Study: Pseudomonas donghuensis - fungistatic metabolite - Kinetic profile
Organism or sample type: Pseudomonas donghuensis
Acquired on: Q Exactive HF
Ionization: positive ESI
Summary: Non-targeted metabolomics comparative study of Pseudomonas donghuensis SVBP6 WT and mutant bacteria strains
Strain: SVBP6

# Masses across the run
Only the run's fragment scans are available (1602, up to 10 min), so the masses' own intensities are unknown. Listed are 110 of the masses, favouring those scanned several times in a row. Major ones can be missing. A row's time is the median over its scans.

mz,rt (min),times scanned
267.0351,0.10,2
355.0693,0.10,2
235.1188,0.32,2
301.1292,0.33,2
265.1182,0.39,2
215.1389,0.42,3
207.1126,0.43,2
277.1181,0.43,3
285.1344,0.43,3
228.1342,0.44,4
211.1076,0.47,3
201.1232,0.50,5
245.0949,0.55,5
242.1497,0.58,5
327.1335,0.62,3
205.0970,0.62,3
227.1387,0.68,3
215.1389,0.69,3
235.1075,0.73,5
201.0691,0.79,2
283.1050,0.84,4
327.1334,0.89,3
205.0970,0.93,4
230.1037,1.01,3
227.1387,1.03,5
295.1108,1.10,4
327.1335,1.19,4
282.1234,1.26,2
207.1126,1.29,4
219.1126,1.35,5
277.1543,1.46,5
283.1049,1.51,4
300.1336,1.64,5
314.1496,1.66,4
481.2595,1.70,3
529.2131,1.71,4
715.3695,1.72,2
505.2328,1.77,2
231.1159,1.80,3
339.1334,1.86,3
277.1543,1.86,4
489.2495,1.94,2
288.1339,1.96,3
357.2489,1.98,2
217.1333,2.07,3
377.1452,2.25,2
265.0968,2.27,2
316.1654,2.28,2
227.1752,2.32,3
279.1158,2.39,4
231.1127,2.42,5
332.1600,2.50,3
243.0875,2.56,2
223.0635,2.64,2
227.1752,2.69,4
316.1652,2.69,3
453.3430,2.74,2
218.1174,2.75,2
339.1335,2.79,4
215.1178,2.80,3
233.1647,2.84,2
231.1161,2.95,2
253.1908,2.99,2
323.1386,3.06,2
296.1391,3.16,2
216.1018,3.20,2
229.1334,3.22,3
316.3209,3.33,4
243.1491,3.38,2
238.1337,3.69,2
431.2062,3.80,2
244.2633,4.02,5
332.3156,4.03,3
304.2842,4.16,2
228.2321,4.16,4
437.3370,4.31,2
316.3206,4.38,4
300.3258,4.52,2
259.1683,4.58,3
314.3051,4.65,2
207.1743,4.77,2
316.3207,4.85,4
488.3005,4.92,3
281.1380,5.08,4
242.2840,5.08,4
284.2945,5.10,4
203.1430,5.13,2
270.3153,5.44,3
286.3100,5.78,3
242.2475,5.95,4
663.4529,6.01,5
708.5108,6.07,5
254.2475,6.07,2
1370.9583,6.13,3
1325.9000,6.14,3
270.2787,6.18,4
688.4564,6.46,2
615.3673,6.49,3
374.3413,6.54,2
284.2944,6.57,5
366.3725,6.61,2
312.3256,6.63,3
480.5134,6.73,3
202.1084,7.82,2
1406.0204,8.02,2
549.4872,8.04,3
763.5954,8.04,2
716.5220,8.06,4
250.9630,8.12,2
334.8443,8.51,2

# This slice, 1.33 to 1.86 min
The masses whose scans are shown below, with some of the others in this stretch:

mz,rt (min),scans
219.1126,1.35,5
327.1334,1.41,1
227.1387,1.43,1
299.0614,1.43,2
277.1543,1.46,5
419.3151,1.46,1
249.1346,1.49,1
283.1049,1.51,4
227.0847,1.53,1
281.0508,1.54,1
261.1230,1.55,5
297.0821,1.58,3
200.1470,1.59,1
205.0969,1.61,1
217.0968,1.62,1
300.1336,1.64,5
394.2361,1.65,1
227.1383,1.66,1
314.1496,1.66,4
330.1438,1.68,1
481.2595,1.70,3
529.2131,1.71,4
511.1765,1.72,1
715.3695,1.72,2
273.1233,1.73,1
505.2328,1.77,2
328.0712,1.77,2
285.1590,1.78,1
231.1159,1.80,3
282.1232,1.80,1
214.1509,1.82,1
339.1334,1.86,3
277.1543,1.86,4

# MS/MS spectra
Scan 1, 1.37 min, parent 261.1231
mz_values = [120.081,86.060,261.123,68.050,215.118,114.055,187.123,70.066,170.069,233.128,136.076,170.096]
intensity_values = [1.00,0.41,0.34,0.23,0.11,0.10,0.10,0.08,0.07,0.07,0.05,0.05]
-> Likely cyclo(-L-Phe-D-6-Hyp), O=C1C(Cc2ccccc2)N=C(O)C2(O)CCCN12 or a close isomer (C14H16N2O3, [M+H]+).
Assigned peaks:
- m/z 261.123 precursor
- m/z 233.128 C13H17N2O2+
- m/z 215.118 C13H15N2O+
- m/z 187.123 C12H15N2+
- m/z 170.096 C12H12N+
- m/z 136.076 C8H10NO+
- m/z 120.081 C8H10N+
- m/z 114.055 C5H8NO2+
- m/z 86.060 C4H8NO+
- m/z 70.066 C4H8N+
- m/z 68.050 C4H6N+

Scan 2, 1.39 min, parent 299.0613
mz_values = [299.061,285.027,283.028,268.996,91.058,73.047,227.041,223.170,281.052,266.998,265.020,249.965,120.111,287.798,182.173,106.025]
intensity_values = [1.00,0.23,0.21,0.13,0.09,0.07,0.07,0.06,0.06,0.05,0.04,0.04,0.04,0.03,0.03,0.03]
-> Reads as metal adduct ion.

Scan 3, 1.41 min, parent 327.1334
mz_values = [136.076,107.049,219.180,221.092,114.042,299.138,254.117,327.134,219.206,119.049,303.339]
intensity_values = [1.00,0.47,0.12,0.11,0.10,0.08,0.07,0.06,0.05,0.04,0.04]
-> Likely O=C1NC(Cc2ccc(O)cc2)C(=O)NC1Cc1ccc(O)cc1 or a close isomer (C18H18N2O4, [M+H]+). Likely class: Carboxylic acids and derivatives.
Assigned peaks:
- m/z 327.134 precursor
- m/z 221.092 C11H13N2O3+
- m/z 136.076 C8H10NO+
- m/z 119.049 C8H7O+
- m/z 107.049 C7H7O+

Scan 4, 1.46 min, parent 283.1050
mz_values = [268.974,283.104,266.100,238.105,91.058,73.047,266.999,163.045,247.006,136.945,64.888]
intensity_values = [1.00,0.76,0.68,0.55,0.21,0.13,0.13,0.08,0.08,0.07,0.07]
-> The ion is C14H16N2NaO3+. Another ion of the same compound would help confirm this. Some main peaks are unassigned, so the spectrum may be mixed.

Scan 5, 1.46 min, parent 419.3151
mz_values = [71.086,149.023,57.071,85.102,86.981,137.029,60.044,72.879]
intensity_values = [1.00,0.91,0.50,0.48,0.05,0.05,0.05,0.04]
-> C26H43O4+; most likely C26H42O4 as [M+H]+. No structure assigned. Likely class: Benzene and substituted derivatives.
Assigned peaks:
- m/z 149.023 C8H5O3+
- m/z 85.102 C6H13+
- m/z 71.086 C5H11+
- m/z 57.071 C4H9+

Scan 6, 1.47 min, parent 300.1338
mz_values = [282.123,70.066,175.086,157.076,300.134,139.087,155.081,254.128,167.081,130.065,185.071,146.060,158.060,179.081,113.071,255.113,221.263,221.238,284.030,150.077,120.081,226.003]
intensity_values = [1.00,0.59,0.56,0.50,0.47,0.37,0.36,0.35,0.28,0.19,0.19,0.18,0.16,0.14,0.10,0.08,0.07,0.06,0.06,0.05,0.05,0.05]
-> Tentatively O=C1C2CC3(O)c4ccccc4NC3N2C(=O)C2CCCN12 or a related isomer (C16H17N3O3, [M+H]+).
Assigned peaks:
- m/z 300.134 precursor
- m/z 282.123 C16H16N3O2+
- m/z 255.113 C15H15N2O2+
- m/z 185.071 C11H9N2O+
- m/z 179.081 C9H11N2O2+
- m/z 175.086 C10H11N2O+
- m/z 167.081 C8H11N2O2+
- m/z 158.060 C10H8NO+
- m/z 157.076 C10H9N2+
- m/z 155.081 C7H11N2O2+
- m/z 146.060 C9H8NO+
- m/z 139.087 C7H11N2O+
- m/z 130.065 C9H8N+
- m/z 120.081 C8H10N+
- m/z 113.071 C5H9N2O+
- m/z 70.066 C4H8N+

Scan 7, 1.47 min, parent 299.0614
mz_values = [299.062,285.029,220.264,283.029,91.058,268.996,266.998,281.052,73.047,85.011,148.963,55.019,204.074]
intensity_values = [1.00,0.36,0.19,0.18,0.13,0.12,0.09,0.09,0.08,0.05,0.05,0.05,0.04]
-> Reads as metal adduct ion.

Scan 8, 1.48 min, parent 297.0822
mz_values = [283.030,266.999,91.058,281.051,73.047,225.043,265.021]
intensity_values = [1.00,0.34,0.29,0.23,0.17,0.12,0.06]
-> Probably not a sample metabolite as such: iron adduct ion, FeC10H25O4S+.

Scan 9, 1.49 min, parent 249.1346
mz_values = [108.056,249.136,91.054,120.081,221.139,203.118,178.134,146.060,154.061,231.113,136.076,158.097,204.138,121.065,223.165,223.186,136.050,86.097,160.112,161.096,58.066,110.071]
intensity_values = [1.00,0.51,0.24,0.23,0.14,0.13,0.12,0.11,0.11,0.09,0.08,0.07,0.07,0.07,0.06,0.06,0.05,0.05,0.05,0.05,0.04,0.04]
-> Precursor loses CO to 221.139. Low-mass fragments fit 160.112 C11H14N+, 158.097 C11H12N+, 154.061 C6H8N3O2+, 136.076 C8H10NO+, 136.050 C6H6N3O+, 120.081 C8H10N+, 108.056 C5H6N3+, 91.054 C7H7+, 86.097 C5H12N+. Often a marker: 120.081 (phenylalanine immonium), 91.054 (benzyl or tropylium); isomers are possible. Ranked ion formulas (unconfirmed): C12H17N4O2+ 0.42. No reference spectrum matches.

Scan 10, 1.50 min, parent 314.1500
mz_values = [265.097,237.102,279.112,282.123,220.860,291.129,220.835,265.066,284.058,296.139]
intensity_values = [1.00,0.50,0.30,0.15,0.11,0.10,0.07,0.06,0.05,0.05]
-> Ion formula probably C17H20N3O3+.
Assigned peaks:
- m/z 296.139 C17H18N3O2+
- m/z 265.097 C16H13N2O2+
- m/z 237.102 C15H13N2O+

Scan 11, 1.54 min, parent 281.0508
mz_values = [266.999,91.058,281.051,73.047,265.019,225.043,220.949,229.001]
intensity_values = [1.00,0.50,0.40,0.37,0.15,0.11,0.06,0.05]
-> Reads as siloxane background ion.

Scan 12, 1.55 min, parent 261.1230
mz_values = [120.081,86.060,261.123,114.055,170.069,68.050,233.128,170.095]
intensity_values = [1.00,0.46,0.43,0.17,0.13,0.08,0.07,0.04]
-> [M+H]+ of C14H16N2O3, probably cyclo(Phe-4-Hyp), O=C1C(Cc2ccccc2)N=C(O)C2CC(O)CN12. Likely class: Carboxylic acids and derivatives.
Assigned peaks:
- m/z 261.123 precursor
- m/z 233.128 C13H17N2O2+
- m/z 170.069 C7H10N2O3+•
- m/z 120.081 C8H10N+ phenylalanine immonium
- m/z 114.055 C5H8NO2+
- m/z 86.060 C4H8NO+
- m/z 68.050 C4H6N+
Ranked candidates for C14H16N2O3 [M+H]+:
- cyclo(Phe-4-Hyp), O=C1C(Cc2ccccc2)N=C(O)C2CC(O)CN12 73%
- cyclo(-L-Phe-D-6-Hyp), O=C1C(Cc2ccccc2)N=C(O)C2(O)CCCN12 10%
- something else 17%

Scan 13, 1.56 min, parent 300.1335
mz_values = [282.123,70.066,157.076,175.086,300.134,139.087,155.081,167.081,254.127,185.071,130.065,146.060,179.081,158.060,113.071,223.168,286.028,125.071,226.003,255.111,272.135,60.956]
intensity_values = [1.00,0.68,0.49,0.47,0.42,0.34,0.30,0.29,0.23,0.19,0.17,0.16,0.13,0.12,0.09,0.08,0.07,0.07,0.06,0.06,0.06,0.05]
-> Tentatively O=C1C2CC3(O)c4ccccc4NC3N2C(=O)C2CCCN12 or a related isomer (C16H17N3O3, [M+H]+). Likely class: Indoles and derivatives.
Assigned peaks:
- m/z 300.134 precursor
- m/z 282.123 C16H16N3O2+
- m/z 185.071 C11H9N2O+
- m/z 179.081 C9H11N2O2+
- m/z 175.086 C10H11N2O+
- m/z 167.081 C8H11N2O2+
- m/z 158.060 C10H8NO+
- m/z 157.076 C10H9N2+
- m/z 155.081 C7H11N2O2+
- m/z 146.060 C9H8NO+
- m/z 139.087 C7H11N2O+
- m/z 130.065 C9H8N+
- m/z 125.071 C6H9N2O+
- m/z 113.071 C5H9N2O+
- m/z 70.066 C4H8N+

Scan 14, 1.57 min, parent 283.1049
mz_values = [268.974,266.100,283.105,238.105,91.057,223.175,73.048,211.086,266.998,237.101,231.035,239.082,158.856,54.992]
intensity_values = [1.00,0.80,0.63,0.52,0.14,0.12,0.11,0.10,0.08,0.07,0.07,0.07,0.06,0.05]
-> The ion is C14H16N2NaO3+. Another ion of the same compound would help confirm this. Some main peaks are unassigned, so the spectrum may be mixed.

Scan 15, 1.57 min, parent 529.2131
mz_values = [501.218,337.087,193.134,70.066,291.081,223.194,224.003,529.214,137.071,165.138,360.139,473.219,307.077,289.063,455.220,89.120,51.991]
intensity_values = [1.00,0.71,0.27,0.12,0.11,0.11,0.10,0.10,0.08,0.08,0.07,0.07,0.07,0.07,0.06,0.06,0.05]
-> Precursor loses CO to 501.218. Low-mass fragments fit 165.138 C10H17N2+, 137.071 C7H9N2O+, 70.066 C4H8N+. No confident formula. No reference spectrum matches.

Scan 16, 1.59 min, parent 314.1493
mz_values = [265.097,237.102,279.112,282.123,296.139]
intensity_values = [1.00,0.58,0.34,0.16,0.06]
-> Ion formula probably C17H20N3O3+.
Assigned peaks:
- m/z 296.139 C17H18N3O2+
- m/z 282.123 C16H16N3O2+
- m/z 279.112 C17H15N2O2+
- m/z 265.097 C16H13N2O2+
- m/z 237.102 C15H13N2O+

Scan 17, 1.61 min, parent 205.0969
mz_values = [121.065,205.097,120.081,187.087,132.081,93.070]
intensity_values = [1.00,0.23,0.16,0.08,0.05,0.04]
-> C11H13N2O2+; most likely C11H12N2O2 as [M+H]+. No structure assigned.
Assigned peaks:
- m/z 205.097 precursor
- m/z 187.087 C11H11N2O+
- m/z 132.081 C9H10N+
- m/z 121.065 C8H9O+
- m/z 120.081 C8H10N+
- m/z 93.070 C7H9+
Ranked candidates for C11H12N2O2 [M+H]+:
- 2-cyano-N-[2-(4-hydroxyphenyl)ethyl]acetamide, N#CCC(=O)NCCc1ccc(O)cc1 44%
- something else 56%

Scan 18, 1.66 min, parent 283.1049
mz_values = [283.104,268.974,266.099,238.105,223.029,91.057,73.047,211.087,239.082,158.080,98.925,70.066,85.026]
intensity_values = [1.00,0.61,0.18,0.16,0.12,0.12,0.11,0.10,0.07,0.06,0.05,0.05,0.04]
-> The ion is C14H16N2NaO3+. Another ion of the same compound would help confirm this. Some main peaks are unassigned, so the spectrum may be mixed.

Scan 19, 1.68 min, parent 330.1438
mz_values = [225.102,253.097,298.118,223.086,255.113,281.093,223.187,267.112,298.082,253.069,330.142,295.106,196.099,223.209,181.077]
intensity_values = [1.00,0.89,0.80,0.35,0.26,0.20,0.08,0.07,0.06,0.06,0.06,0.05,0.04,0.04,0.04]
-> Precursor loses CH4O to 298.118, C2H5NO2 to 255.113. Ranked ion formulas (unconfirmed): C13H26NNaO5P+ 0.21; C17H20N3O4+ 0.13. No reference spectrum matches.

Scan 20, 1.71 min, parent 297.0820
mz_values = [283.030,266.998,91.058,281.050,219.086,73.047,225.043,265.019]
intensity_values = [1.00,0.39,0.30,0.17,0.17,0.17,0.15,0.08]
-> Probably not a sample metabolite as such: iron adduct ion, FeC10H25O4S+.

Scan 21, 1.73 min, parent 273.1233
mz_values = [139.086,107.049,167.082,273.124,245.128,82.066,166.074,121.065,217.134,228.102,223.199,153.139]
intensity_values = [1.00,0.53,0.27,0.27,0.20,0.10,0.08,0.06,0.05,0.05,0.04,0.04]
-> C15H17N2O3+; most likely C15H16N2O3 as [M+H]+. No structure assigned.
Assigned peaks:
- m/z 273.124 precursor
- m/z 245.128 C14H17N2O2+
- m/z 228.102 C14H14NO2+
- m/z 217.134 C13H17N2O+
- m/z 167.082 C8H11N2O2+
- m/z 139.086 C7H11N2O+
- m/z 121.065 C8H9O+
- m/z 107.049 C7H7O+
- m/z 82.066 C5H8N+
Ranked candidates for C15H16N2O3 [M+H]+:
- O=C1NC(Cc2ccc(O)cc2)C(=O)N2CCCC=C12 (in silico) 8%
- CN1C(=O)C2CCCN2C(=O)C1=Cc1ccc(O)cc1 4%
- something else 88%

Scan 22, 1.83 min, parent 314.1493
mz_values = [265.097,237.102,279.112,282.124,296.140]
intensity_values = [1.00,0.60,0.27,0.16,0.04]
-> Ion formula probably C17H20N3O3+.
Assigned peaks:
- m/z 296.140 C17H18N3O2+
- m/z 282.124 C16H16N3O2+
- m/z 279.112 C17H15N2O2+
- m/z 265.097 C16H13N2O2+
- m/z 237.102 C15H13N2O+

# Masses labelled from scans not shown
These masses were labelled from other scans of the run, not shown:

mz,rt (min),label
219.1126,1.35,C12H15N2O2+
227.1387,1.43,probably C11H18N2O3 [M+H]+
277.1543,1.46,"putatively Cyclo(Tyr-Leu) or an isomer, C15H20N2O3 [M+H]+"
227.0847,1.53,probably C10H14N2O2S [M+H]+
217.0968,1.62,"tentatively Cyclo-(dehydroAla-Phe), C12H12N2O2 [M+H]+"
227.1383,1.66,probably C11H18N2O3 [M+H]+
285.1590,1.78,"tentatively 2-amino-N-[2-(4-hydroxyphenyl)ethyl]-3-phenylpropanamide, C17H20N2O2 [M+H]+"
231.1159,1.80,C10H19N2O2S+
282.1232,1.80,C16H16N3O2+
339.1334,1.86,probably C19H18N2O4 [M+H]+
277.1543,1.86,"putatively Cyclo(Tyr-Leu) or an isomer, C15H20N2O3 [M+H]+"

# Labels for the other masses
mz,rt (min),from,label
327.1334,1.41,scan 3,"likely O=C1NC(Cc2ccc(O)cc2)C(=O)NC1Cc1ccc(O)cc1 or an isomer, C18H18N2O4 [M+H]+"
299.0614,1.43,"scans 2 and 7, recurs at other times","probably a metal adduct ion (perhaps background, or a peak's tail)"
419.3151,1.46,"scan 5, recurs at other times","probably C26H42O4 [M+H]+ (perhaps background, or a peak's tail)"
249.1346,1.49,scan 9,unknown
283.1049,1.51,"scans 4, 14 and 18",probably C14H16N2NaO3+ (the spectrum may be mixed)
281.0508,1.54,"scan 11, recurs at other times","probably a siloxane background ion (perhaps background, or a peak's tail)"
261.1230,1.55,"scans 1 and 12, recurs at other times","likely cyclo(-L-Phe-D-6-Hyp) or an isomer, C14H16N2O3 [M+H]+ (perhaps background, or a peak's tail)"
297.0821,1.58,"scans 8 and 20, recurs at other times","probably an iron adduct ion (perhaps background, or a peak's tail)"
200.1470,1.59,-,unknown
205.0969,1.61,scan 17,probably C11H12N2O2 [M+H]+
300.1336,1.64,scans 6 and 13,"tentatively O=C1C2CC3(O)c4ccccc4NC3N2C(=O)C2CCCN12 or an isomer, C16H17N3O3 [M+H]+"
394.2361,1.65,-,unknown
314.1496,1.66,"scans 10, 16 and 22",tentatively C17H20N3O3+
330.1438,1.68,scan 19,unknown
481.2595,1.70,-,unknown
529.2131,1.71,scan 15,unknown
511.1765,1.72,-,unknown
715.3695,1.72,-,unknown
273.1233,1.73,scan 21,probably C15H16N2O3 [M+H]+
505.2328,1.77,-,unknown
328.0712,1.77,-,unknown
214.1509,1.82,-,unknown